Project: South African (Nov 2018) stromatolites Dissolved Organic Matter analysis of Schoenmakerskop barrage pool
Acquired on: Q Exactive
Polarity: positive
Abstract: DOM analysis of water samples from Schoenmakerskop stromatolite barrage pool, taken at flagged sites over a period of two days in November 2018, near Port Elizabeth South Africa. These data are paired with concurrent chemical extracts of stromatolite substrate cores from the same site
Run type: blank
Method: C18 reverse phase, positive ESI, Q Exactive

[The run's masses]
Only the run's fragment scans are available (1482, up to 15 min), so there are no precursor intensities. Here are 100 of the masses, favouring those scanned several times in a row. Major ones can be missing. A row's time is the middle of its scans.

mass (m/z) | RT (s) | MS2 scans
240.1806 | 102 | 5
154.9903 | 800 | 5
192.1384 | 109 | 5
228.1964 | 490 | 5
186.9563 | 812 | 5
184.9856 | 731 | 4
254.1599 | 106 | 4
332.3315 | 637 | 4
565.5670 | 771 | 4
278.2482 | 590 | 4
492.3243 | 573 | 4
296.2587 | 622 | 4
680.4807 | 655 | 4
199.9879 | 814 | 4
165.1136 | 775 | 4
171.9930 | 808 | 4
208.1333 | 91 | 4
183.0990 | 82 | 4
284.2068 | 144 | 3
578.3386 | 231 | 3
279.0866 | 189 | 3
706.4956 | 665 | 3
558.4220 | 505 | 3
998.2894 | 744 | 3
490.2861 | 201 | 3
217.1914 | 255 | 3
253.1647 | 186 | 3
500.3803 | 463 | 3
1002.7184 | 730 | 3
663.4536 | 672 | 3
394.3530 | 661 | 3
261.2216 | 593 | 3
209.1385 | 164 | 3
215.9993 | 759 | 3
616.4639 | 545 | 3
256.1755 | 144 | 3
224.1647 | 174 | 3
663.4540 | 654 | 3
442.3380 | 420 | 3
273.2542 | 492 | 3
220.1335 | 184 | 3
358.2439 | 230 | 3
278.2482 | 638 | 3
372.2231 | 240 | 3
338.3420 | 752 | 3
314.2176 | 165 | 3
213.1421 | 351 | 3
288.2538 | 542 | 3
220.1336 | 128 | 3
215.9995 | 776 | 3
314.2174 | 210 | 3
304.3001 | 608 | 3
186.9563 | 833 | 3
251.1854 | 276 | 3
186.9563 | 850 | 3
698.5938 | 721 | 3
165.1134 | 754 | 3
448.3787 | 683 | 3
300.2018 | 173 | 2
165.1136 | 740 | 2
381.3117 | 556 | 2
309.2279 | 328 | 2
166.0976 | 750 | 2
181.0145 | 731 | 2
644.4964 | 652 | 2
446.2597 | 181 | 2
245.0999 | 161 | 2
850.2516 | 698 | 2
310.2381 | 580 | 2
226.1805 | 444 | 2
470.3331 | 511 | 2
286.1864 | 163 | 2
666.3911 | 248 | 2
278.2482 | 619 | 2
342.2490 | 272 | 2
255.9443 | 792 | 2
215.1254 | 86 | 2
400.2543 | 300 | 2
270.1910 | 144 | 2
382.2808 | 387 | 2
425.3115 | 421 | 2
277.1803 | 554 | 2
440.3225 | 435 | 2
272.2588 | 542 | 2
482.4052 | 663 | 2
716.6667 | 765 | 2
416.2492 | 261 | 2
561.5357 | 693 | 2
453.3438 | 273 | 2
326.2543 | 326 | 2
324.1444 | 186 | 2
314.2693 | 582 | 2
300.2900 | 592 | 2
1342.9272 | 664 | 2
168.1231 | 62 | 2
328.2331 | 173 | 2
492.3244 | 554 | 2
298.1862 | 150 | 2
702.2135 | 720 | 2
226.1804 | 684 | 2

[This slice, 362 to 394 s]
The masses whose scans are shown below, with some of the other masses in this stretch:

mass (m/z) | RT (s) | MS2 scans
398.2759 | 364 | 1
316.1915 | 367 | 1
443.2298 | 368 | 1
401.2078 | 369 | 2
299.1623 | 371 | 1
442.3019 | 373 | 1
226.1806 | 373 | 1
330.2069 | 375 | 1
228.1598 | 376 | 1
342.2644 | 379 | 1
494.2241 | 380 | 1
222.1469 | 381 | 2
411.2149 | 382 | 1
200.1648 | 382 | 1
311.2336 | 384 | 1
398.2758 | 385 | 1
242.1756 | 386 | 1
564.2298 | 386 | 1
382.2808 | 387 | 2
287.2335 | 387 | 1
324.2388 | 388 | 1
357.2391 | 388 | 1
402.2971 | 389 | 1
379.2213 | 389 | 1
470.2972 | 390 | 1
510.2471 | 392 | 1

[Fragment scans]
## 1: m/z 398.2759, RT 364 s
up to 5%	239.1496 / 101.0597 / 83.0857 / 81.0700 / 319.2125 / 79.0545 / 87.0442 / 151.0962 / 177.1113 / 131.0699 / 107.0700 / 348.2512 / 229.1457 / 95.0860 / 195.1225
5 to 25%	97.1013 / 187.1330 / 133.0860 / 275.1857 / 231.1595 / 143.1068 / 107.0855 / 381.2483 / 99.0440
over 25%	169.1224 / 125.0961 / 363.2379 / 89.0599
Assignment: C18H40NO8+; most likely C18H36O8 as [M+NH4]+. No structure assigned.
Assigned peaks:
m/z 381.2483 C18H37O8+ loss of NH3
m/z 363.2379 C18H35O7+ loss of H2O + NH3
m/z 239.1496 C10H23O6+ loss of C8H17NO2
m/z 187.1330 C10H19O3+
m/z 169.1224 C10H17O2+
m/z 143.1068 C8H15O2+
m/z 133.0860 C6H13O3+
m/z 125.0961 C8H13O+
m/z 107.0855 C8H11+
m/z 101.0597 C5H9O2+
m/z 99.0440 C5H7O2+
m/z 97.1013 C7H13+
m/z 89.0599 C4H9O2+
m/z 83.0857 C6H11+

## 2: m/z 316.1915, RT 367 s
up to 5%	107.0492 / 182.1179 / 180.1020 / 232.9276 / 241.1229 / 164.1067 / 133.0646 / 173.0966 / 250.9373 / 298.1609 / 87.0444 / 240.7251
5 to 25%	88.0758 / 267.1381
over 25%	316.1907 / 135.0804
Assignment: C19H26NO3+; most likely C19H25NO3 as [M+H]+. No structure assigned. Class: Benzene and substituted derivatives.
Structure candidates for C19H25NO3 [M+H]+, most likely first:
CNCC(O)COc1ccc(C(C)(C)c2ccc(O)cc2)cc1 (in silico), p=21%
not listed, p=79%
Assigned peaks:
m/z 316.1907 precursor
m/z 267.1381 C18H19O2+
m/z 182.1179 C10H16NO2+ loss of C9H10O
m/z 180.1020 C10H14NO2+ loss of C9H12O
m/z 135.0804 C9H11O+ loss of C10H15NO2
m/z 107.0492 C7H7O+
m/z 88.0758 C4H10NO+

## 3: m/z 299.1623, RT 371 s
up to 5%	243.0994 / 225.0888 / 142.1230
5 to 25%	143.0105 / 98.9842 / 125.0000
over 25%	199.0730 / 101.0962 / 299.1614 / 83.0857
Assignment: Level 3: C12H27O6P | [M+H]+ | Bis(2-butoxyethyl) hydrogen phosphate or isomer | CCCCOCCOP(=O)(O)OCCOCCCC.
Assigned peaks:
m/z 299.1614 precursor
m/z 243.0994 C8H20O6P+ loss of C4H8
m/z 199.0730 C6H16O5P+ loss of C6H12O
m/z 143.0105 C2H8O5P+ loss of C10H20O
m/z 101.0962 C6H13O+ loss of C6H15O5P
m/z 98.9842 H4O4P+
m/z 83.0857 C6H11+

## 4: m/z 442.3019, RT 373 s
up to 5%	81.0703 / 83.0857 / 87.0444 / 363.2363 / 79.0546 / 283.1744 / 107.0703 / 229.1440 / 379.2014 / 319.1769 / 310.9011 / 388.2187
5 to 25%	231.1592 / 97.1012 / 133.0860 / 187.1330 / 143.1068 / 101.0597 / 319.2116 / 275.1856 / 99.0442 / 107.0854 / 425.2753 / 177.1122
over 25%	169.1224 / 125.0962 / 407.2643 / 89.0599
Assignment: C20H44NO9+; most likely C20H40O9 as [M+NH4]+. No structure assigned.
Assigned peaks:
m/z 425.2753 C20H41O9+ loss of NH3
m/z 407.2643 C20H39O8+ loss of H2O + NH3
m/z 231.1592 C12H23O4+
m/z 187.1330 C10H19O3+
m/z 177.1122 C8H17O4+
m/z 169.1224 C10H17O2+
m/z 143.1068 C8H15O2+
m/z 133.0860 C6H13O3+
m/z 125.0962 C8H13O+
m/z 107.0854 C8H11+
m/z 101.0597 C5H9O2+
m/z 99.0442 C5H7O2+
m/z 97.1012 C7H13+
m/z 89.0599 C4H9O2+
m/z 81.0703 C6H9+

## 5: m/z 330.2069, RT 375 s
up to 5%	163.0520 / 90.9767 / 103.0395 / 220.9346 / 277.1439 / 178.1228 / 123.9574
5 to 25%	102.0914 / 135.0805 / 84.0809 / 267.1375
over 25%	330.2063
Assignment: Tentatively CN(C)CC(O)COc1ccc(C(C)(C)c2ccc(O)cc2)cc1 or a related isomer (C20H27NO3, [M+H]+). Class: Benzene and substituted derivatives.
Structure candidates for C20H27NO3 [M+H]+, most likely first:
CN(C)CC(O)COc1ccc(C(C)(C)c2ccc(O)cc2)cc1, p=35%
CCNCC(O)COc1ccc(C(C)(C)c2ccc(O)cc2)cc1 (in silico), p=7%
not listed, p=58%
Assigned peaks:
m/z 330.2063 precursor
m/z 267.1375 C18H19O2+
m/z 178.1228 C11H16NO+ loss of C9H12O2
m/z 135.0805 C9H11O+ loss of C11H17NO2
m/z 103.0395 C4H7O3+
m/z 102.0914 C5H12NO+
m/z 84.0809 C5H10N+

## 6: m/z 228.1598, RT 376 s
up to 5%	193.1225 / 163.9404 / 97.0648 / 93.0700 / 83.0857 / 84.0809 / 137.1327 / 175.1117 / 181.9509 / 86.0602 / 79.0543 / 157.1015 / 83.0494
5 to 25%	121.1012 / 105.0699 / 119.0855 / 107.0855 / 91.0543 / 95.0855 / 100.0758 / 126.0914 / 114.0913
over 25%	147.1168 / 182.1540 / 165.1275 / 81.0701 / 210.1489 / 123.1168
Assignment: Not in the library, but it fragments like FA 12:2;O2 offset by -0.9840 = +HN -O. Likely C12H21NO3, observed as [M+H]+. The formula is firmer than the structure.
Assigned peaks:
m/z 193.1225 C12H17O2+ loss of H2O + NH3
m/z 182.1540 C11H20NO+ loss of CH2O2
m/z 175.1117 C12H15O+ loss of 2 H2O + NH3
m/z 165.1275 C11H17O+ loss of CH5NO2
m/z 157.1015 C12H13+
m/z 147.1168 C11H15+
m/z 137.1327 C10H17+ loss of C2H5NO3
m/z 126.0914 C7H12NO+ loss of C5H10O2
m/z 123.1168 C9H15+ loss of C3H7NO3
m/z 121.1012 C9H13+ loss of C3H9NO3
m/z 119.0855 C9H11+
m/z 107.0855 C8H11+ loss of C4H11NO3
m/z 105.0699 C8H9+
m/z 100.0758 C5H10NO+ loss of C7H12O2
m/z 97.0648 C6H9O+ loss of C6H13NO2
m/z 95.0855 C7H11+ loss of C5H11NO3
m/z 93.0700 C7H9+ loss of C5H13NO3
m/z 91.0543 C7H7+
m/z 84.0809 C5H10N+ loss of C7H12O3
m/z 83.0857 C6H11+ loss of C6H11NO3
m/z 83.0494 C5H7O+ loss of C7H15NO2
m/z 81.0701 C6H9+ loss of C6H13NO3
m/z 79.0543 C6H7+ loss of C6H15NO3

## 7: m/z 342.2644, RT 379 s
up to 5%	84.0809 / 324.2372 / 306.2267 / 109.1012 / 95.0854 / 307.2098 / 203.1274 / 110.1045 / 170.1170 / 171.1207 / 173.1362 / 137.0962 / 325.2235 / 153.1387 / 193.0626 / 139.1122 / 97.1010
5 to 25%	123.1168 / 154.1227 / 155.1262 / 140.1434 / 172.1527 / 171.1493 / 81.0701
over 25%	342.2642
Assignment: The ion is C19H36NO4+.
Assigned peaks:
m/z 342.2642 precursor
m/z 203.1274 C10H19O4+ loss of C9H17N
m/z 170.1170 C9H16NO2+ loss of C10H20O2
m/z 154.1227 C9H16NO+ loss of C10H20O3
m/z 140.1434 C9H18N+
m/z 123.1168 C9H15+
m/z 109.1012 C8H13+
m/z 95.0854 C7H11+
m/z 84.0809 C5H10N+
m/z 81.0701 C6H9+

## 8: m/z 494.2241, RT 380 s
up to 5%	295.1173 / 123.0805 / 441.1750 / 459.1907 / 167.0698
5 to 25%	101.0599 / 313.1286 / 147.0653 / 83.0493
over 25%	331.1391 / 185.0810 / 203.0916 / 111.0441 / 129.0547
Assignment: [M+NH4]+ of C21H32O12; best candidate, uncertain: O=C(O)CCCCC(=O)OCC(COC(=O)CCCCC(=O)O)OC(=O)CCCCC(=O)O.
Structure candidates for C21H32O12 [M+NH4]+, most likely first:
O=C(O)CCCCC(=O)OCC(COC(=O)CCCCC(=O)O)OC(=O)CCCCC(=O)O, p=70%
not listed, p=30%
Assigned peaks:
m/z 331.1391 C15H23O8+ loss of C6H13NO4
m/z 313.1286 C15H21O7+ loss of C6H15NO5
m/z 203.0916 C9H15O5+
m/z 185.0810 C9H13O4+
m/z 147.0653 C6H11O4+
m/z 129.0547 C6H9O3+
m/z 111.0441 C6H7O2+
m/z 101.0599 C5H9O2+
m/z 83.0493 C5H7O+

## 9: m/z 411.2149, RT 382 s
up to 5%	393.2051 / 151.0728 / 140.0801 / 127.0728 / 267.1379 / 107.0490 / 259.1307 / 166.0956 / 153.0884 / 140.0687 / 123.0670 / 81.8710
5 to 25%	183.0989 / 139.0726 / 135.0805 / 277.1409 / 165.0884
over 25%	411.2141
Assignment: C21H27N6O3+; most likely C21H26N6O3 as [M+H]+. No structure assigned. Class: Benzene and substituted derivatives.
Structure candidates for C21H26N6O3 [M+H]+, most likely first:
CC(C)(c1ccc(O)cc1)c1ccc(OCC(O)CNc2nc(N)nc(N)n2)cc1 (in silico), p=21%
not listed, p=79%
Assigned peaks:
m/z 411.2141 precursor
m/z 393.2051 C21H25N6O2+ loss of H2O
m/z 277.1409 C12H17N6O2+ loss of C9H10O
m/z 259.1307 C12H15N6O+ loss of C9H12O2
m/z 183.0989 C6H11N6O+
m/z 165.0884 C6H9N6+
m/z 135.0805 C9H11O+
m/z 107.0490 C7H7O+

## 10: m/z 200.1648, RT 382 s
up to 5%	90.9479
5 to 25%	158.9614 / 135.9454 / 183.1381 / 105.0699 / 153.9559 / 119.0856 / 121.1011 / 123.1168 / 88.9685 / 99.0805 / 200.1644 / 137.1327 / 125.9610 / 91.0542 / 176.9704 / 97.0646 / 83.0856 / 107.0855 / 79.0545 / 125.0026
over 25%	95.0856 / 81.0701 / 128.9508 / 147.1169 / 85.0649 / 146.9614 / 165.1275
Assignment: The ion is C11H22NO2+.
Assigned peaks:
m/z 200.1644 precursor
m/z 183.1381 C11H19O2+ loss of NH3
m/z 165.1275 C11H17O+ loss of H2O + NH3
m/z 147.1169 C11H15+ loss of 2 H2O + NH3
m/z 137.1327 C10H17+ loss of CH5NO2
m/z 123.1168 C9H15+ loss of C2H7NO2
m/z 121.1011 C9H13+
m/z 119.0856 C9H11+
m/z 107.0855 C8H11+
m/z 105.0699 C8H9+
m/z 99.0805 C6H11O+ loss of C5H11NO
m/z 97.0646 C6H9O+ loss of C5H13NO
m/z 95.0856 C7H11+ loss of C4H11NO2
m/z 91.0542 C7H7+
m/z 85.0649 C5H9O+ loss of C6H13NO
m/z 83.0856 C6H11+ loss of C5H11NO2
m/z 81.0701 C6H9+ loss of C5H13NO2
m/z 79.0545 C6H7+

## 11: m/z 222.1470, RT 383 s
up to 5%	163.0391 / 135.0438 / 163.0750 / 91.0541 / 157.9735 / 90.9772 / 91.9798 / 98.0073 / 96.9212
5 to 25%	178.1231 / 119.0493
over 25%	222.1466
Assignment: Tentative composition C11H21NNaO2+.

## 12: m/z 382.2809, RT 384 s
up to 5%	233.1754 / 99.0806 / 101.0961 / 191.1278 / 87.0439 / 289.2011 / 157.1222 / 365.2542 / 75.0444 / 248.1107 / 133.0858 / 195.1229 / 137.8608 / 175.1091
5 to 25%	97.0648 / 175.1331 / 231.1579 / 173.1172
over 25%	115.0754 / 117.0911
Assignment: C18H40NO7+; most likely C18H36O7 as [M+NH4]+. No structure assigned. Class: Organooxygen compounds.
Structure candidates for C18H36O7 [M+NH4]+, most likely first:
CC(O)COC(C)COC(C)COC(C)COC(C)COCC1CO1 (in silico), p=7%
CC(O)COC(C)COCC(C)OCC(C)OCC1COC(C)(C)O1, p=4%
CC(=O)COCC(C)OCC(C)OCC(C)OCC(C)OCC(C)O (in silico), p=3%
not listed, p=86%
Assigned peaks:
m/z 233.1754 C12H25O4+ loss of C6H15NO3
m/z 175.1331 C9H19O3+
m/z 173.1172 C9H17O3+
m/z 117.0911 C6H13O2+
m/z 115.0754 C6H11O2+
m/z 97.0648 C6H9O+

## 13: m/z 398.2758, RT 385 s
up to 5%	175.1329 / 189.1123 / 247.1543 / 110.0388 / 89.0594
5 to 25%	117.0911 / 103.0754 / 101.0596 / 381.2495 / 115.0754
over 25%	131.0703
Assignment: C18H40NO8+; most likely C18H36O8 as [M+NH4]+. No structure assigned. Class: Organooxygen compounds.
Structure candidates for C18H36O8 [M+NH4]+, most likely first:
CC(O)COC(C)COC(C)COC(C)COC(C)COC(C)C(=O)O (in silico), p=14%
CC(O)COC(C)COC(C)COC(C)C(=O)OC(C)COC(C)CO, p=5%
not listed, p=81%
Assigned peaks:
m/z 381.2495 C18H37O8+ loss of NH3
m/z 189.1123 C9H17O4+
m/z 175.1329 C9H19O3+
m/z 131.0703 C6H11O3+
m/z 117.0911 C6H13O2+
m/z 115.0754 C6H11O2+
m/z 103.0754 C5H11O2+
m/z 101.0596 C5H9O2+

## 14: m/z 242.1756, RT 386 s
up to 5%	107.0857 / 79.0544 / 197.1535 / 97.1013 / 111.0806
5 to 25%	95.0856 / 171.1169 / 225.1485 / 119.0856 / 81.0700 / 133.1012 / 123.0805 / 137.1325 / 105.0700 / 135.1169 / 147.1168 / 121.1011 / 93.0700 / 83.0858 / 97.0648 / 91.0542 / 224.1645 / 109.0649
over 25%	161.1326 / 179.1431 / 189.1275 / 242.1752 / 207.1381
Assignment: The ion is C13H24NO3+.
Assigned peaks:
m/z 242.1752 precursor
m/z 225.1485 C13H21O3+ loss of NH3
m/z 224.1645 C13H22NO2+ loss of H2O
m/z 207.1381 C13H19O2+ loss of H2O + NH3
m/z 197.1535 C12H21O2+ loss of CH3NO
m/z 189.1275 C13H17O+ loss of 2 H2O + NH3
m/z 179.1431 C12H19O+ loss of CH5NO2
m/z 171.1169 C13H15+
m/z 161.1326 C12H17+
m/z 147.1168 C11H15+
m/z 137.1325 C10H17+ loss of C3H7NO3
m/z 135.1169 C10H15+ loss of C3H9NO3
m/z 133.1012 C10H13+
m/z 123.0805 C8H11O+ loss of C5H13NO2
m/z 121.1011 C9H13+ loss of C4H11NO3
m/z 119.0856 C9H11+
m/z 109.0649 C7H9O+ loss of C6H15NO2
m/z 107.0857 C8H11+ loss of C5H13NO3
m/z 105.0700 C8H9+
m/z 97.0648 C6H9O+ loss of C7H15NO2
m/z 95.0856 C7H11+ loss of C6H13NO3
m/z 93.0700 C7H9+ loss of C6H15NO3
m/z 91.0542 C7H7+
m/z 83.0858 C6H11+ loss of C7H13NO3
m/z 81.0700 C6H9+ loss of C7H15NO3
m/z 79.0544 C6H7+ loss of C7H17NO3

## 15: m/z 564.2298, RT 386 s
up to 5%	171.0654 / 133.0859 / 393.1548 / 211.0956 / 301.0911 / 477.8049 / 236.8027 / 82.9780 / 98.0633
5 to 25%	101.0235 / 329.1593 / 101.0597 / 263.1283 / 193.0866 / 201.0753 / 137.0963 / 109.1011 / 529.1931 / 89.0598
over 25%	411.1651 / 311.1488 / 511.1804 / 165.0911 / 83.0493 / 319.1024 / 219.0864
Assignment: C24H38NO14+ fits the precursor's mass; [M+NH4]+ of C24H34O14. Structure not assigned.
Assigned peaks:
m/z 529.1931 C24H33O13+ loss of H2O + NH3
m/z 511.1804 C24H31O12+ loss of 2 H2O + NH3
m/z 411.1651 C20H27O9+ loss of C4H11NO5
m/z 329.1593 C16H25O7+
m/z 319.1024 C13H19O9+
m/z 311.1488 C16H23O6+
m/z 263.1283 C15H19O4+
m/z 219.0864 C9H15O6+
m/z 201.0753 C9H13O5+
m/z 193.0866 C11H13O3+
m/z 171.0654 C8H11O4+
m/z 165.0911 C10H13O2+
m/z 137.0963 C9H13O+
m/z 109.1011 C8H13+
m/z 101.0597 C5H9O2+
m/z 101.0235 C4H5O3+
m/z 89.0598 C4H9O2+
m/z 83.0493 C5H7O+

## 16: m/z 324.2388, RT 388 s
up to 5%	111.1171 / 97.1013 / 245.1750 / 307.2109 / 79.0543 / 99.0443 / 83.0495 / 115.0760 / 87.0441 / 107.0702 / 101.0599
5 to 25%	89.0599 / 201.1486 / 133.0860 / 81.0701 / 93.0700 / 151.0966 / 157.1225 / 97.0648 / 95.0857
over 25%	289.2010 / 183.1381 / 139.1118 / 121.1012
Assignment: C15H34NO6+; most likely C15H30O6 as [M+NH4]+. No structure assigned. Class: Fatty Acyls.
Structure candidates for C15H30O6 [M+NH4]+, most likely first:
O=C(CCCCCCCCO)OCCOCCOCCO (in silico), p=7%
O=C(O)CCCCCCCCOCCOCCOCCO (in silico), p=3%
not listed, p=90%
Assigned peaks:
m/z 307.2109 C15H31O6+ loss of NH3
m/z 289.2010 C15H29O5+ loss of H2O + NH3
m/z 245.1750 C13H25O4+
m/z 157.1225 C9H17O2+
m/z 151.0966 C6H15O4+ loss of C9H19NO2
m/z 139.1118 C9H15O+
m/z 133.0860 C6H13O3+ loss of C9H21NO3
m/z 121.1012 C9H13+
m/z 111.1171 C8H15+
m/z 97.1013 C7H13+
m/z 97.0648 C6H9O+
m/z 95.0857 C7H11+
m/z 93.0700 C7H9+
m/z 89.0599 C4H9O2+
m/z 81.0701 C6H9+
m/z 79.0543 C6H7+

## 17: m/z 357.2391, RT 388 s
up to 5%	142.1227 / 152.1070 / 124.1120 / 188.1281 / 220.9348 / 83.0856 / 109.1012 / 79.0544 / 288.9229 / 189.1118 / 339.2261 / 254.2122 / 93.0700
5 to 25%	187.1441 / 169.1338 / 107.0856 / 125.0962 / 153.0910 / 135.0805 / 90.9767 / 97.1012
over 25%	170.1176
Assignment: C18H33N2O5+; most likely C18H32N2O5 as [M+H]+. No structure assigned.
Structure candidates for C18H32N2O5 [M+H]+, most likely first:
NC(=O)CCCCCCCC(=O)NC(=O)CCCCCCCC(=O)O (in silico), p=19%
not listed, p=81%
Assigned peaks:
m/z 188.1281 C9H18NO3+ loss of C9H15NO2
m/z 187.1441 C9H19N2O2+ loss of C9H14O3
m/z 170.1176 C9H16NO2+ loss of C9H17NO3
m/z 169.1338 C9H17N2O+ loss of C9H16O4
m/z 153.0910 C9H13O2+
m/z 152.1070 C9H14NO+
m/z 142.1227 C8H16NO+
m/z 135.0805 C9H11O+
m/z 125.0962 C8H13O+
m/z 124.1120 C8H14N+
m/z 107.0856 C8H11+
m/z 97.1012 C7H13+

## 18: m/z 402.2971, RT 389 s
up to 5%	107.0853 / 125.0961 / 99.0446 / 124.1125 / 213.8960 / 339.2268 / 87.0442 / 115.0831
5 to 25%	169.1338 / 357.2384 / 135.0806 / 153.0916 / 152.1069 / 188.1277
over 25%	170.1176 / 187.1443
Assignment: Neutral losses: C2H7N to 357.2384. Fragments with one fitting formula: 170.1176 C9H16NO2+, 169.1338 C9H17N2O+, 153.0916 C9H13O2+, 152.1069 C9H14NO+, 135.0806 C9H11O+. Ranked ion formulas (unconfirmed): C20H40N3O5+ 0.34.

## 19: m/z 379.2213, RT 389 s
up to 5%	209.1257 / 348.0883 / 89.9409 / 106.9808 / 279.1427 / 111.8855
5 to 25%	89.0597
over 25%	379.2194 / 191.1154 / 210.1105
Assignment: Appears at about the same time as scan 17, and together they fit one molecule, C18H32N2O5, as [M+H]+ there and [M+Na]+ here. The ion is then C18H32N2NaO5+.
Assigned peaks:
m/z 379.2194 precursor
m/z 210.1105 C9H17NNaO3+ loss of C9H15NO2
m/z 209.1257 C9H18N2NaO2+ loss of C9H14O3
m/z 191.1154 C9H16N2NaO+ loss of C9H16O4

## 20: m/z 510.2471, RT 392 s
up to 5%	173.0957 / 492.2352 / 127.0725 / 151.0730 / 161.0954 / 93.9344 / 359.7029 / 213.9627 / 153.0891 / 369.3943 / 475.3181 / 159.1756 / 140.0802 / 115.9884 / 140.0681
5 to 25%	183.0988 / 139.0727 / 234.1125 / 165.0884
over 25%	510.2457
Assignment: Tentative composition C25H32N7O5+.
Structure candidates for C25H31N7O5 [M+H]+, most likely first:
CC(C)(c1ccc(OCC(O)CNc2nc(N)nc(N)n2)cc1)c1ccc(OCC2CNC(=O)O2)cc1 (in silico), p=19%
not listed, p=81%
Assigned peaks:
m/z 510.2457 precursor
m/z 492.2352 C25H30N7O4+ loss of H2O
m/z 234.1125 C13H16NO3+
m/z 183.0988 C6H11N6O+
m/z 173.0957 C12H13O+
m/z 165.0884 C6H9N6+
m/z 161.0954 C11H13O+

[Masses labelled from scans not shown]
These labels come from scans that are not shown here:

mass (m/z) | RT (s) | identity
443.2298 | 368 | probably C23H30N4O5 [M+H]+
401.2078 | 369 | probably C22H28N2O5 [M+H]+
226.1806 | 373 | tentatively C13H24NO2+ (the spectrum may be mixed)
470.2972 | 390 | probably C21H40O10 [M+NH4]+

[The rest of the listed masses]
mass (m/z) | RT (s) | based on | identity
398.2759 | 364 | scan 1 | probably C18H36O8 [M+NH4]+
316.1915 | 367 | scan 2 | probably C19H25NO3 [M+H]+
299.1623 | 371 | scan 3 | tentatively Bis(2-butoxyethyl) hydrogen phosphate or an isomer, C12H27O6P [M+H]+, usually a lab contaminant
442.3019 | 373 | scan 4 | probably C20H40O9 [M+NH4]+
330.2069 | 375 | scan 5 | tentatively CN(C)CC(O)COc1ccc(C(C)(C)c2ccc(O)cc2)cc1 or an isomer, C20H27NO3 [M+H]+, usually a lab contaminant
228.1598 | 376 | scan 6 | probably C12H21NO3 [M+H]+
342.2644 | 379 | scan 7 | C19H36NO4+
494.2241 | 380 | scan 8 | tentatively O=C(O)CCCCC(=O)OCC(COC(=O)CCCCC(=O)O)OC(=O)CCCCC(=O)O, C21H32O12 [M+NH4]+, usually a lab contaminant
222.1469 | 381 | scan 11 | tentatively C11H21NNaO2+
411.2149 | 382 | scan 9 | probably C21H26N6O3 [M+H]+
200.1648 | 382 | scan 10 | C11H22NO2+
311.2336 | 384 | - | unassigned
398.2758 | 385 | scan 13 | probably C18H36O8 [M+NH4]+
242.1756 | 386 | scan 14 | C13H24NO3+
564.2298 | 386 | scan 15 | probably C24H34O14 [M+NH4]+
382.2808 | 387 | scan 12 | probably C18H36O7 [M+NH4]+
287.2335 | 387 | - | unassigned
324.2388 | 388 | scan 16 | probably C15H30O6 [M+NH4]+, in a PEG-type series, so probably a contaminant
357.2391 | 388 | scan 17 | probably C18H32N2O5 [M+H]+
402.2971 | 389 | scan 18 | unassigned
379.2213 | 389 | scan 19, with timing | probably [M+Na]+ of the molecule that gives 357.2391 (C18H32N2O5)
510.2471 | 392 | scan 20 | tentatively C25H32N7O5+

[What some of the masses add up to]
- At 388 s, 2 masses probably come from one molecule, C18H32N2O5: 357.2391 [M+H]+ and 379.2213 [M+Na]+.